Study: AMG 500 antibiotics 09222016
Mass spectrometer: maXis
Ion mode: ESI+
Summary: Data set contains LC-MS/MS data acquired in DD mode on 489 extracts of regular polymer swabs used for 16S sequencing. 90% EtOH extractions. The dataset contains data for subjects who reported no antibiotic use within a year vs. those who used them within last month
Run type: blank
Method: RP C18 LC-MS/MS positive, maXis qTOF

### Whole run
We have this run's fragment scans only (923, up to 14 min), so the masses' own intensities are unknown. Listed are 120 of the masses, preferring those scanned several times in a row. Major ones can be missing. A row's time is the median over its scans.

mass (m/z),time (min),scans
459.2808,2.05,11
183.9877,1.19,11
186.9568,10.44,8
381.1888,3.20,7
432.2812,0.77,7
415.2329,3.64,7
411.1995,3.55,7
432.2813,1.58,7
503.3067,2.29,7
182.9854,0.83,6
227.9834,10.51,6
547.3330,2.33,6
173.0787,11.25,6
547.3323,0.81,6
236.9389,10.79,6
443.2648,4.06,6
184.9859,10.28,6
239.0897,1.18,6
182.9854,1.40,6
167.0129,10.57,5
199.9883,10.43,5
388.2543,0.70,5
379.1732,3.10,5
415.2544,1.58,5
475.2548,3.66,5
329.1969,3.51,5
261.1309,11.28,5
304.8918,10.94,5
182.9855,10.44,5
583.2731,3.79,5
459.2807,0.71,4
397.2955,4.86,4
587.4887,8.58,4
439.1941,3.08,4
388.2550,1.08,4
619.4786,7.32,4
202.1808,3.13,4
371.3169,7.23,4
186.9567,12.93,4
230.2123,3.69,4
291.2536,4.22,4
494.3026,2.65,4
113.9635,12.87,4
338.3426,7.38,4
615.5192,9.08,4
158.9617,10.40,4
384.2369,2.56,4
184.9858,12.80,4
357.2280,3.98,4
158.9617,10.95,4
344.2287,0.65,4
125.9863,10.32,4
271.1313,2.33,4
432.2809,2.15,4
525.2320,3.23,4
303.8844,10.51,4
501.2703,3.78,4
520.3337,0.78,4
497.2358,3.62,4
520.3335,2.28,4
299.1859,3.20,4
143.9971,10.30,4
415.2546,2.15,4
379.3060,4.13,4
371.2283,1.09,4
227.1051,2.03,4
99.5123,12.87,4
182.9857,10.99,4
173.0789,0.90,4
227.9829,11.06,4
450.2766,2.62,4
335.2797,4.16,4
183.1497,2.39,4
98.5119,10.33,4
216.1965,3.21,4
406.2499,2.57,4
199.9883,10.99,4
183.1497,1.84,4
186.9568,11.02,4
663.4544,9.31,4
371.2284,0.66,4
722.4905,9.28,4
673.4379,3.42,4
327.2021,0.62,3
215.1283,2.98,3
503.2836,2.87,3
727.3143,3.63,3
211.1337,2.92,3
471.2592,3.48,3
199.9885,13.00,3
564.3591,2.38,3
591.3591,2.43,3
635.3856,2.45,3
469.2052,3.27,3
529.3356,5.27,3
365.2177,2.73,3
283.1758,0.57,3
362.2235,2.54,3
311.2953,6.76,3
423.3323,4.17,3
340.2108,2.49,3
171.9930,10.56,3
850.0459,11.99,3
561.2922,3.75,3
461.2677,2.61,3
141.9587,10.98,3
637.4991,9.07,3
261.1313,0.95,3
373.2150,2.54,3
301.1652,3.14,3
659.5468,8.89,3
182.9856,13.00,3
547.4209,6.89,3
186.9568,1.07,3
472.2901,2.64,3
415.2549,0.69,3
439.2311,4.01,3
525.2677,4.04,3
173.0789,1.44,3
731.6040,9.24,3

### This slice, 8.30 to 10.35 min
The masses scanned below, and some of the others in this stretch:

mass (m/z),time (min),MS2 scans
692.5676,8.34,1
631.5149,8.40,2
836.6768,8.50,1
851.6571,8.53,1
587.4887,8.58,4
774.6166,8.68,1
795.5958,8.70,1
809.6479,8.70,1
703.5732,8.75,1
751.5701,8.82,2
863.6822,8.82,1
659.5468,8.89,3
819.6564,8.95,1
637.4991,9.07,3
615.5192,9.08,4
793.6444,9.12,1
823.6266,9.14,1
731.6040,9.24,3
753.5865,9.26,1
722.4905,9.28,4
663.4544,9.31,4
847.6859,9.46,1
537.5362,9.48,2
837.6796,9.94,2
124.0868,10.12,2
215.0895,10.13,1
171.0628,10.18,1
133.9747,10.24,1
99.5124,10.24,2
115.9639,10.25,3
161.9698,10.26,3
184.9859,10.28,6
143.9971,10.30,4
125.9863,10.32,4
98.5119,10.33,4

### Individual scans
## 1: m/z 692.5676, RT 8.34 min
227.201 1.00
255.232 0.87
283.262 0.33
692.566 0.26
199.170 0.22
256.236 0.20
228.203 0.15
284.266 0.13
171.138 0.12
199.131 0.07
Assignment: Likely formula C38H74O9 ([M+NH4]+, ion C38H78NO9+). (p = 0.89).
Peaks:
  692.566 = precursor
  283.262 = C18H35O2+
  255.232 = C16H31O2+
  227.201 = C14H27O2+
  199.170 = C12H23O2+
  171.138 = C10H19O2+
Possible structures for C38H74O9 [M+NH4]+ (probability):
  0.22 CCCCCCCCCCCCCC(=O)OCCOCCOCCOCCOCCOCCOC(=O)CCCCCCCCCCC (in silico)
  0.78 other

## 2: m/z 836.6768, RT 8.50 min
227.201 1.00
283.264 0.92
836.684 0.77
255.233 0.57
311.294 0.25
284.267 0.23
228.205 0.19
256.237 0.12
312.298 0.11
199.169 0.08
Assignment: Tentatively CCCCCCCCCCCCCCCCCC(=O)OCCOCCOCCOCCOCCOCCOCCOCCOC(=O)CCCCCCCCCCC or a related isomer (C46H90O11, [M+NH4]+). (p = 0.51).
Peaks:
  836.684 = precursor
  311.294 = C20H39O2+
  283.264 = C18H35O2+
  255.233 = C16H31O2+
  227.201 = C14H27O2+
  199.169 = C12H23O2+

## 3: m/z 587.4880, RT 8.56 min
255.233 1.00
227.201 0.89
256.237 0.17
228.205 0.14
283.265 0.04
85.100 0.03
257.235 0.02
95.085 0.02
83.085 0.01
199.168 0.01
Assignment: Tentative composition C34H67O7+. (p = 0.90).
Peaks:
  255.233 = C16H31O2+
  227.201 = C14H27O2+

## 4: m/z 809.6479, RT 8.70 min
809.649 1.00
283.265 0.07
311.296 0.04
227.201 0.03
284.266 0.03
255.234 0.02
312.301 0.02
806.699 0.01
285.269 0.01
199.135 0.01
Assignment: Tentative composition C46H90NaO9+. This ion alone may not settle the call.

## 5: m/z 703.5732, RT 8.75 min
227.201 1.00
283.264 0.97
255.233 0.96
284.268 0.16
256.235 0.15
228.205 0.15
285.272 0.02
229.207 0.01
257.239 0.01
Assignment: [M+H]+ of C40H78O9; probably CCCCCCCCCCCCCCCC(=O)OCCOCCOCCOCCOCCOCCOC(=O)CCCCCCCCCCC or a near isomer. (p = 0.72).
Peaks:
  283.264 = C18H35O2+
  255.233 = C16H31O2+
  227.201 = C14H27O2+

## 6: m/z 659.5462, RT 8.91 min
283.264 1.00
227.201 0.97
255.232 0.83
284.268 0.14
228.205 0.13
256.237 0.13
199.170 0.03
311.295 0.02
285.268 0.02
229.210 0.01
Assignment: Tentative composition C38H75O8+. This ion alone may not settle the call. (p = 0.76).
Peaks:
  283.264 = C18H35O2+
  255.232 = C16H31O2+
  227.201 = C14H27O2+

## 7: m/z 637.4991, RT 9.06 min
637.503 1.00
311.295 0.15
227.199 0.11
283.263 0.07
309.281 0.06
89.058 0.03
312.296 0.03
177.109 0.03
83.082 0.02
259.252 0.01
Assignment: A weak lead: HexCer 27:0;O3, C33H65NO9, [M+NH4]+. A better scan would help confirm this. (p = 0.69).
Peaks:
  637.503 = precursor
  311.295 = C20H39O2+
  283.263 = C18H35O2+
  227.199 = C14H27O2+

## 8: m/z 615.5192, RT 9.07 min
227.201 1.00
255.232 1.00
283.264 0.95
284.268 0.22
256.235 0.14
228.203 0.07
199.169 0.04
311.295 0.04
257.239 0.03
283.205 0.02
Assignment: Tentative composition C36H71O7+. (p = 0.60).
Peaks:
  283.264 = C18H35O2+
  255.232 = C16H31O2+
  227.201 = C14H27O2+
  199.169 = C12H23O2+
Possible structures for C36H70O7 [M+H]+ (probability):
  0.43 CCCCCCCCCCCCCCCC(=O)OCCOCCOCCOCCOC(=O)CCCCCCCCCCC
  0.57 other

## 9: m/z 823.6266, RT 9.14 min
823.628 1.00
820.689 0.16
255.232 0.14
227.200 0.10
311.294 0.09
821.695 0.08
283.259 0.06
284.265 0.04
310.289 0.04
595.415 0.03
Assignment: No annotation.

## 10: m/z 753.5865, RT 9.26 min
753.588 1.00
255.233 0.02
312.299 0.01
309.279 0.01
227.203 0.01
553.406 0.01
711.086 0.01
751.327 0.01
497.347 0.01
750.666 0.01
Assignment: Tentative composition C44H81O9+. A better scan would help confirm this.

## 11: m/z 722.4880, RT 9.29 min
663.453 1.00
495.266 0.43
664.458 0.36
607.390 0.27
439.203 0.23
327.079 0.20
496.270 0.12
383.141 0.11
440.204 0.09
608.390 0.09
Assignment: Tentative composition C44H69NO5P+. (p = 0.58).
Peaks:
  663.453 = C42H64O4P+ (loss of C2H5NO)
  608.390 = C37H55NO4P+ (loss of C7H14O)
  607.390 = C38H56O4P+ (loss of C6H13NO)
  495.266 = C30H40O4P+
  439.203 = C26H32O4P+

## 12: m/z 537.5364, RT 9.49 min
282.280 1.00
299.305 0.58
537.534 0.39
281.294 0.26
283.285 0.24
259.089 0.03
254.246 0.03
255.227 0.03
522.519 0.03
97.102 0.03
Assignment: Tentatively N-[2-(hexadecanoylamino)ethyl]hexadecanamide, CCCCCCCCCCCCCCCC(=O)NCCNC(=O)CCCCCCCCCCCCCCC or a related isomer (C34H68N2O2, [M+H]+). (p = 0.67). Class: Fatty Acyls.
Peaks:
  537.534 = precursor
  299.305 = C18H39N2O+
  282.280 = C18H36NO+
  281.294 = C18H37N2+

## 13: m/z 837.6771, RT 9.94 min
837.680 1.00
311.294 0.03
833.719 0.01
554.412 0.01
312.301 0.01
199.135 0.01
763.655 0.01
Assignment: Tentative composition C48H94NaO9+. This ion alone may not settle the call. (p = 0.73).
Peaks:
  837.680 = precursor
  311.294 = C20H39O2+

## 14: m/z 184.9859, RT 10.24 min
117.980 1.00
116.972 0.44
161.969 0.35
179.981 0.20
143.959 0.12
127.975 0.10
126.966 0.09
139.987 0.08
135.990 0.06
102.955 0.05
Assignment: Reads as inorganic or metal-containing ion. (p = 0.80)

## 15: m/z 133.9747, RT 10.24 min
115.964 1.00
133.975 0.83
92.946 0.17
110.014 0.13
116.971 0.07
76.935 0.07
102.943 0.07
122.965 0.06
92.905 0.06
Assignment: Reads as inorganic or metal-containing ion. (p = 0.80)

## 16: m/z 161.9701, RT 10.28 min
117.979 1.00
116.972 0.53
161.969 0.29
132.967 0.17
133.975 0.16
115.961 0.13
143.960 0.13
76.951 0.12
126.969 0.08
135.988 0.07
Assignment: Reads as inorganic or metal-containing ion. (p = 0.80)

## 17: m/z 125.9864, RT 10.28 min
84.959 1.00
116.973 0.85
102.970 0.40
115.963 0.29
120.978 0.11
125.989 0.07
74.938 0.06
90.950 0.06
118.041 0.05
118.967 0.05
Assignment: Reads as inorganic or metal-containing ion. (p = 0.80)

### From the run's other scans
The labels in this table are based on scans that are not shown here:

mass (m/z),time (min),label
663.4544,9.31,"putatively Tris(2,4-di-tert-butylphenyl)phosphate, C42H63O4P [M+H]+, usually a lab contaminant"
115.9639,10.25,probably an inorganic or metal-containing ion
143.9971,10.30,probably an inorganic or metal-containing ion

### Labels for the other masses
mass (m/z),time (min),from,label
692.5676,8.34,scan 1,probably C38H74O9 [M+NH4]+
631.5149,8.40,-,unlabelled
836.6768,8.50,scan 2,"tentatively CCCCCCCCCCCCCCCCCC(=O)OCCOCCOCCOCCOCCOCCOCCOCCOC(=O)CCCCCCCCCCC or an isomer, C46H90O11 [M+NH4]+, usually a lab contaminant"
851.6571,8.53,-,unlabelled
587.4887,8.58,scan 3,tentatively C34H67O7+
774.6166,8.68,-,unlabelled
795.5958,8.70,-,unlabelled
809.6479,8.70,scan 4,tentatively C46H90NaO9+
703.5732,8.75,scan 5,"likely CCCCCCCCCCCCCCCC(=O)OCCOCCOCCOCCOCCOCCOC(=O)CCCCCCCCCCC or an isomer, C40H78O9 [M+H]+, usually a lab contaminant"
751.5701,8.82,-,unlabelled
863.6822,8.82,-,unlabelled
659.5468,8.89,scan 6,tentatively C38H75O8+
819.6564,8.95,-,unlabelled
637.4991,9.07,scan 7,"tentatively HexCer 27:0;O3, C33H65NO9 [M+NH4]+"
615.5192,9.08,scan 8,tentatively C36H71O7+
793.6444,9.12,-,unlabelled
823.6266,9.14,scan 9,unlabelled
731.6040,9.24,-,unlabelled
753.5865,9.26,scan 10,tentatively C44H81O9+
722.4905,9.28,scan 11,tentatively C44H69NO5P+
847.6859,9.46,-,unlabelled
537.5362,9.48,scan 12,"tentatively N-[2-(hexadecanoylamino)ethyl]hexadecanamide or an isomer, C34H68N2O2 [M+H]+, usually a lab contaminant"
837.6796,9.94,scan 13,tentatively C48H94NaO9+
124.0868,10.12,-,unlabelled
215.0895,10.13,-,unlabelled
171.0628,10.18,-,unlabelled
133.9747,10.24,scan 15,probably an inorganic or metal-containing ion
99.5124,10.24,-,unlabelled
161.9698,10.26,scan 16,probably an inorganic or metal-containing ion
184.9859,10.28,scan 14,probably an inorganic or metal-containing ion
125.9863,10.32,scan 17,probably an inorganic or metal-containing ion
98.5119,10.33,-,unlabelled